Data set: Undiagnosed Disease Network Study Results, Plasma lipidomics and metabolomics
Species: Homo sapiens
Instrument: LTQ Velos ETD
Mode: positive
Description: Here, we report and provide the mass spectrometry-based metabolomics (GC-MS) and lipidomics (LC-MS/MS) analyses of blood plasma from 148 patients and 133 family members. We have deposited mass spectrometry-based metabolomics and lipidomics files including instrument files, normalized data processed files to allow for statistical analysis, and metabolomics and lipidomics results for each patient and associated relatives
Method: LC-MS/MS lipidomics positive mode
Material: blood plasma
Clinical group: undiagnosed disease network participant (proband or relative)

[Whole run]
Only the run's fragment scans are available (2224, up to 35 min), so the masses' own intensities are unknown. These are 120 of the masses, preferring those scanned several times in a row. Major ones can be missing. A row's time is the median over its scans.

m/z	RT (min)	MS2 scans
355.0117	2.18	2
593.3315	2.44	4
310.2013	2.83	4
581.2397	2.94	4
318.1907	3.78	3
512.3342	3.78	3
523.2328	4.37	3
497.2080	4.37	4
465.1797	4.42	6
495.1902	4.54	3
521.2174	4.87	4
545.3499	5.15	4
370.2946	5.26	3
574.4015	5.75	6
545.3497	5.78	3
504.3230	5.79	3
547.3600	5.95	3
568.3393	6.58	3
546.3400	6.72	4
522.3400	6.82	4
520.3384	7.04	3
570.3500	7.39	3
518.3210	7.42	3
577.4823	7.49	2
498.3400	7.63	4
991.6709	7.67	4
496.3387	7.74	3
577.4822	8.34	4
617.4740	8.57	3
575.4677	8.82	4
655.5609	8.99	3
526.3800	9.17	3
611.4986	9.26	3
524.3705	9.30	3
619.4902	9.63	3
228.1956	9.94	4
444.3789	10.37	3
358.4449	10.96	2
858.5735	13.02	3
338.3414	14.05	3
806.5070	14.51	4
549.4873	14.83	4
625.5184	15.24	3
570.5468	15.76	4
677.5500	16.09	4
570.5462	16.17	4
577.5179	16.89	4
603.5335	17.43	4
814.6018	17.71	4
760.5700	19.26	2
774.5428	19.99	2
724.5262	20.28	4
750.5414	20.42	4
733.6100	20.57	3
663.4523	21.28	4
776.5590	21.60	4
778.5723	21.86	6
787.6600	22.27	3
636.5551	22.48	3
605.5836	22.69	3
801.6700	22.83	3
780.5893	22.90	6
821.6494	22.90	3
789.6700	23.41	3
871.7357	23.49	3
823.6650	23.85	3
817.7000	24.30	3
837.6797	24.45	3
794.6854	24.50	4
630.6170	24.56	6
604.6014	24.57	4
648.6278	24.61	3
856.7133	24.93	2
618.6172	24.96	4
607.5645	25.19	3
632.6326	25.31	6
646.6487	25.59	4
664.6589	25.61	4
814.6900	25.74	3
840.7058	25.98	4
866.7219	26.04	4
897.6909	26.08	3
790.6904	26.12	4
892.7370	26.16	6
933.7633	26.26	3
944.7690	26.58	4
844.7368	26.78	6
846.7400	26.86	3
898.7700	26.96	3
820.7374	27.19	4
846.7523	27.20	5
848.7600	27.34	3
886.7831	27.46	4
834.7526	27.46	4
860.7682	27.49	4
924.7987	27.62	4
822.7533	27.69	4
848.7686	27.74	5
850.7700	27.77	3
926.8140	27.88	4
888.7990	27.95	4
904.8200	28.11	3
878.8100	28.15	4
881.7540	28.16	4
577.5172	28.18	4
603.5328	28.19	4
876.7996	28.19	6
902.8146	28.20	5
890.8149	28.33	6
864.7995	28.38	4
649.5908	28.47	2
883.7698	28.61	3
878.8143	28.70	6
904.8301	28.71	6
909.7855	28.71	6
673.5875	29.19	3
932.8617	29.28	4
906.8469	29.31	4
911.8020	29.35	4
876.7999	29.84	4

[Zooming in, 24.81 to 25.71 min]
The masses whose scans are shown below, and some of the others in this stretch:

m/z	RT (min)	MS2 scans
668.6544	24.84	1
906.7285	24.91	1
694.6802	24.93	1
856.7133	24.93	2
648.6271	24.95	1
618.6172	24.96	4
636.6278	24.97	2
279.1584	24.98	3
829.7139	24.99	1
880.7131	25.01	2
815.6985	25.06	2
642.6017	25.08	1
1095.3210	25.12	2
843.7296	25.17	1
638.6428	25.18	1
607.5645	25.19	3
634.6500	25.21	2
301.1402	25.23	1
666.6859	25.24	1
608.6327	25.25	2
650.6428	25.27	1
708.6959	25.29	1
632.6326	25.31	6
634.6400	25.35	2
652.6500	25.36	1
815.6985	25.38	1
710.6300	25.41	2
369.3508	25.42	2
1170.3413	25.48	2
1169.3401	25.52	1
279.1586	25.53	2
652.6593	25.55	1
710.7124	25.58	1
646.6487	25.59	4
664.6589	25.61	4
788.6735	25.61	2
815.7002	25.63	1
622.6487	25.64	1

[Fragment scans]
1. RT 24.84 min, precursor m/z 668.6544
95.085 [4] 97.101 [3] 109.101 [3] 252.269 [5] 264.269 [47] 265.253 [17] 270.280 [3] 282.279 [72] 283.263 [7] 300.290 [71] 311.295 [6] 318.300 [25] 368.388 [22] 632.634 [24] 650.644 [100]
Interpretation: Probably Cer 42:0;O3, C42H85NO4, as [M+H]+. (p = 0.72).
Peaks:
  650.644 C42H84NO3+
  632.634 C42H82NO2+
  368.388 C24H50NO+
  318.300 C18H40NO3+
  311.295 C20H39O2+
  300.290 C18H38NO2+
  283.263 C18H35O2+
  282.279 C18H36NO+
  265.253 C18H33O+
  264.269 C18H34N+
  252.269 C17H34N+
  95.085 C7H11+

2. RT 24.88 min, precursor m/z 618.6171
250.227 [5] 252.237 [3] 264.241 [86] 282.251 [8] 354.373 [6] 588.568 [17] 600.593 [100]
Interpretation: Ion formula probably C41H80NO2+. This scan alone may not settle the call. Some main peaks are unassigned, so the spectrum may be mixed.

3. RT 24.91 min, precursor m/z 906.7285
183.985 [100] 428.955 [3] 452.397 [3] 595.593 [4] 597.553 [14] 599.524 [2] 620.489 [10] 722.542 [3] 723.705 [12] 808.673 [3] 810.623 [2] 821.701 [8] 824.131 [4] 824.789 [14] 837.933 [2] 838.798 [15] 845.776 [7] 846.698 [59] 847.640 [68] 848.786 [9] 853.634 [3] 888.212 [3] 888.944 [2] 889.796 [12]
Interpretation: Ion formula probably C54H101NO7P+. This scan alone may not settle the call. Some main peaks are unassigned, so the spectrum may be mixed.

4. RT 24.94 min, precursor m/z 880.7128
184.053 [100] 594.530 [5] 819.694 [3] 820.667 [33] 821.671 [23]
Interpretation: Ion formula probably C52H99NO7P+. This scan alone may not settle the call.

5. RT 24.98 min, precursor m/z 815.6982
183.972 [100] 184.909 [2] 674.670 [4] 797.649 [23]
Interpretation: Ion formula probably C47H96N2O6P+. Some main peaks are unassigned, so the spectrum may be mixed.

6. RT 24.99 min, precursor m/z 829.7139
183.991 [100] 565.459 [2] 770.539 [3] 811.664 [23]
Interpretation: Tentatively the lipid SM 43:0;O3 (C48H99N2O7P, [M+H-H2O]+). (p = 0.59).
Peaks:
  183.991 C7H5O4P+•

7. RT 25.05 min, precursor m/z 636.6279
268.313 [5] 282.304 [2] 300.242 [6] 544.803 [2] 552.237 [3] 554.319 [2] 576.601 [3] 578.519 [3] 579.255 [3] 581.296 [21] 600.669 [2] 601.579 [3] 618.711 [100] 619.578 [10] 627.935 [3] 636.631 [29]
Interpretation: Ion formula probably C41H82NO3+. This scan alone may not settle the call. Some main peaks are unassigned, so the spectrum may be mixed.

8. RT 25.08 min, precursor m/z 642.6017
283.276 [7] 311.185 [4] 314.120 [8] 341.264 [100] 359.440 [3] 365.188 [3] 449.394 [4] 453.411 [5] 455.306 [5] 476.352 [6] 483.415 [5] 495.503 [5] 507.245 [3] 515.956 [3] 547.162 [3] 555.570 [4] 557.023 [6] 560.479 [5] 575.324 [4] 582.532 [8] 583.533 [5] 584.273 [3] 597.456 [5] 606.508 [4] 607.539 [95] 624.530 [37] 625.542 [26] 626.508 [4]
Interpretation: Ion formula probably C39H80NO5+. This scan alone may not settle the call. Some main peaks are unassigned, so the spectrum may be mixed.

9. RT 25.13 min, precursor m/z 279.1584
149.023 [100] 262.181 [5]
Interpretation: Likely formula C16H22O4 ([M+H]+, ion C16H23O4+). (p = 0.86). Likely class: Benzene and substituted derivatives.
Structure candidates for C16H22O4 [M+H]+, most likely first:
  Dibutyl phthalate, CCCCOC(=O)c1ccccc1C(=O)OCCCC 29%
  Diisobutyl phthalate, CC(C)COC(=O)c1ccccc1C(=O)OCC(C)C 7%
  Octyl hydrogen phthalate, CCCCCCCCOC(=O)c1ccccc1C(=O)O 5%
  MEHP, CCCCC(CC)COC(=O)c1ccccc1C(=O)O 5%
  not listed 54%
Peaks:
  149.023 C8H5O3+

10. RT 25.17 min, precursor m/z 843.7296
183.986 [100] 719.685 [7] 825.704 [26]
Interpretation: Ion formula probably C49H100N2O6P+. This scan alone may not settle the call.

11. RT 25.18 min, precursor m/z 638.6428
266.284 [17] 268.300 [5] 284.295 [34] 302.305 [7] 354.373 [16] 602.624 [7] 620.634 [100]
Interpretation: Probably Cer 41:0;O2, C41H83NO3, as [M+H]+. (p = 0.82).
Peaks:
  620.634 C41H82NO2+
  602.624 C41H80NO+
  354.373 C23H48NO+
  302.305 C18H40NO2+
  284.295 C18H38NO+
  268.300 C18H38N+
  266.284 C18H36N+

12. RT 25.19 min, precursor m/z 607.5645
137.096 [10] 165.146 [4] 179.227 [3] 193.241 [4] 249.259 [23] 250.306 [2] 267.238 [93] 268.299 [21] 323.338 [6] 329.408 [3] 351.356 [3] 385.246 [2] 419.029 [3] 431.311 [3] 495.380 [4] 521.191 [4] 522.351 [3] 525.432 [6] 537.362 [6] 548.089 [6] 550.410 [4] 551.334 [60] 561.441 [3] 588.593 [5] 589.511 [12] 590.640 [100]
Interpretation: Ion formula C39H75O4+; adduct and structure open. This scan alone may not settle the call.

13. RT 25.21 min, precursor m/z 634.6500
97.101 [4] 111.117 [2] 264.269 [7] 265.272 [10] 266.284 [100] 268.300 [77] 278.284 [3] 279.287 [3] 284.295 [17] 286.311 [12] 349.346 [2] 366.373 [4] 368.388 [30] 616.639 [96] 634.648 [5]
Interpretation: Ion formula C42H84NO2+; adduct and structure open. (p = 1.00).
Peaks:
  634.648 C42H84NO2+ precursor
  616.639 C42H82NO+
  368.388 C24H50NO+
  366.373 C24H48NO+
  286.311 C18H40NO+
  284.295 C18H38NO+
  268.300 C18H38N+
  266.284 C18H36N+
  264.269 C18H34N+

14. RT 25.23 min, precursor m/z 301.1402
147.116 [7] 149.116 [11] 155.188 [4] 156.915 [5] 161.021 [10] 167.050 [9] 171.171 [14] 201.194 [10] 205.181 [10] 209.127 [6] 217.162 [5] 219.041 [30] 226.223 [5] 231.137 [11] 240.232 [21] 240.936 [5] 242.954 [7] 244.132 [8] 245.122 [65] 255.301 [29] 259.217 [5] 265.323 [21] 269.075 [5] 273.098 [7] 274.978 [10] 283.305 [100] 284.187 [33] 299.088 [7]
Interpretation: Ion formula probably C16H22NaO4+. This scan alone may not settle the call. Some main peaks are unassigned, so the spectrum may be mixed.

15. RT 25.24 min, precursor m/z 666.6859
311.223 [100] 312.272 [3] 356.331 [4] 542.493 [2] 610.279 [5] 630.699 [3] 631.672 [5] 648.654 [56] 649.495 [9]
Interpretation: Formula candidates: C42H88N3O2+, score 0.10.

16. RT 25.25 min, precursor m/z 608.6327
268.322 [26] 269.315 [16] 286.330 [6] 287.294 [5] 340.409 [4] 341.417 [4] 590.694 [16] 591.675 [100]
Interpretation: Ion formula probably C40H82NO2+. Some main peaks are unassigned, so the spectrum may be mixed.

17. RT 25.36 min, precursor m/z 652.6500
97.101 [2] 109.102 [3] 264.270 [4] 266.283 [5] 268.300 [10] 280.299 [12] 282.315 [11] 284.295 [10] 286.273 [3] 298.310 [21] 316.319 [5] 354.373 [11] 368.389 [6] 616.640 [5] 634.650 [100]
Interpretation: Ion formula probably C42H84NO3+. The selected precursor is its M+2 isotope peak.

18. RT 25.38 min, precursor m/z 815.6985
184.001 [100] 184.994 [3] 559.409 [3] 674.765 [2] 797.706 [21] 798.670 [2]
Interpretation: Ion formula probably C47H96N2O6P+. (p = 0.72).
Peaks:
  184.001 C3H7NO6P+

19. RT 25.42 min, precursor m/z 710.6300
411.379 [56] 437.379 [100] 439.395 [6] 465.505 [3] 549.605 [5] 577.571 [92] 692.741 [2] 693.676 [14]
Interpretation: Ion formula C43H84NO6+; adduct and structure open. This scan alone may not settle the call.

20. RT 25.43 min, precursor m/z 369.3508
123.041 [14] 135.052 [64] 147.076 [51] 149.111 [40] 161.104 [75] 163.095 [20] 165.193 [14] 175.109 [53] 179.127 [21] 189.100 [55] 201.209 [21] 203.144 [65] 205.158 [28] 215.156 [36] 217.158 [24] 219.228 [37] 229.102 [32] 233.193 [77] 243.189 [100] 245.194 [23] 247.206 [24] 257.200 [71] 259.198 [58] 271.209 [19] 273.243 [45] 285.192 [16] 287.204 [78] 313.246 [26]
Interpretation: Ion formula C27H45+; adduct and structure open. This scan alone may not settle the call. Some main peaks are unassigned, so the spectrum may be mixed.

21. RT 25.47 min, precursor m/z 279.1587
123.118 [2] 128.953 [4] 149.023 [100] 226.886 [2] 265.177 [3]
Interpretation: Likely formula C16H22O4 ([M+H]+, ion C16H23O4+). (p = 0.84). Likely class: Benzene and substituted derivatives.
Peaks:
  149.023 C8H5O3+

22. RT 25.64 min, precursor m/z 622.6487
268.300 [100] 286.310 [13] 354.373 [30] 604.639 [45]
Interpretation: Likely formula C41H83NO2 ([M+H]+, ion C41H84NO2+). (p = 0.99). Likely class: Fatty Acyls.
Structure candidates for C41H83NO2 [M+H]+, most likely first:
  CCCCCCCCCCCCCCCCCCCCCCC(=O)NC(C)C(O)CCCCCCCCCCCCCCC (in silico) 19%
  not listed 81%
Peaks:
  604.639 C41H82NO+
  354.373 C23H48NO+
  286.310 C18H40NO+
  268.300 C18H38N+

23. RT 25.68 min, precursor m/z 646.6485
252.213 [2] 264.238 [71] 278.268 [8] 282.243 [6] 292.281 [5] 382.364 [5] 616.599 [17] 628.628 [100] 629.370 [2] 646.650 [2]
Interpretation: Ion formula probably C43H84NO2+. This scan alone may not settle the call.

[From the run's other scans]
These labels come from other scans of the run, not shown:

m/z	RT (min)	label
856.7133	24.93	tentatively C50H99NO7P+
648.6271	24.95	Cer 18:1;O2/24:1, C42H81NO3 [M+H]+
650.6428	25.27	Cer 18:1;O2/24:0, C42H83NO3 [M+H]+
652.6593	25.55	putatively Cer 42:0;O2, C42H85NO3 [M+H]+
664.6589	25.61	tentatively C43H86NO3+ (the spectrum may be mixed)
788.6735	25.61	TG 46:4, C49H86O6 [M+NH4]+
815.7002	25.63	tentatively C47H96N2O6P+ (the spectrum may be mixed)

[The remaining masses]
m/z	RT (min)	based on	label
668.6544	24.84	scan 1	likely Cer 42:0;O3, C42H85NO4 [M+H]+
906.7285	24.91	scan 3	tentatively C54H101NO7P+ (the spectrum may be mixed)
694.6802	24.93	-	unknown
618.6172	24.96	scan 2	tentatively C41H80NO2+ (the spectrum may be mixed)
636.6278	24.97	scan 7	tentatively C41H82NO3+ (the spectrum may be mixed)
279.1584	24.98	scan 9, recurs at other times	probably C16H22O4 [M+H]+ (perhaps background, or a peak's tail)
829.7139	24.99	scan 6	tentatively SM 43:0;O3, C48H99N2O7P [M+H-H2O]+
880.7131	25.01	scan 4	tentatively C52H99NO7P+
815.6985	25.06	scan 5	tentatively C47H96N2O6P+ (the spectrum may be mixed)
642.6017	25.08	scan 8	tentatively C39H80NO5+ (the spectrum may be mixed)
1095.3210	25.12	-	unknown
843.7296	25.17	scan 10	tentatively C49H100N2O6P+
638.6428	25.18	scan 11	likely Cer 41:0;O2, C41H83NO3 [M+H]+
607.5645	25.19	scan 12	probably C39H75O4+
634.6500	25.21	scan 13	C42H84NO2+
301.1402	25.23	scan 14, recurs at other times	tentatively C16H22NaO4+ (the spectrum may be mixed) (perhaps background, or a peak's tail)
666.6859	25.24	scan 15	unknown
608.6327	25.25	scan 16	tentatively C40H82NO2+ (the spectrum may be mixed)
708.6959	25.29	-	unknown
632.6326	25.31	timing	probably [M+H-H2O]+ of the molecule that gives 650.6428 (Cer 18:1;O2/24:0)
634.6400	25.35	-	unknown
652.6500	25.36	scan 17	perhaps an isotope peak of C42H84NO3+
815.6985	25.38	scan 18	tentatively C47H96N2O6P+
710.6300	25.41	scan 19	probably C43H84NO6+
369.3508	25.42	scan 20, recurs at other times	probably C27H45+ (the spectrum may be mixed) (perhaps background, or a peak's tail)
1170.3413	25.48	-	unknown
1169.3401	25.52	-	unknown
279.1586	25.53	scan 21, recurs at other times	probably C16H22O4 [M+H]+ (perhaps background, or a peak's tail)
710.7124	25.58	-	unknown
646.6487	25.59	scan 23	tentatively C43H84NO2+
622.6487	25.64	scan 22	probably C41H83NO2 [M+H]+

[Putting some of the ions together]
- At 25.27 min, 2 masses probably come from one molecule, Cer 18:1;O2/24:0 (C42H83NO3): 650.6428 [M+H]+ and 632.6326 [M+H-H2O]+.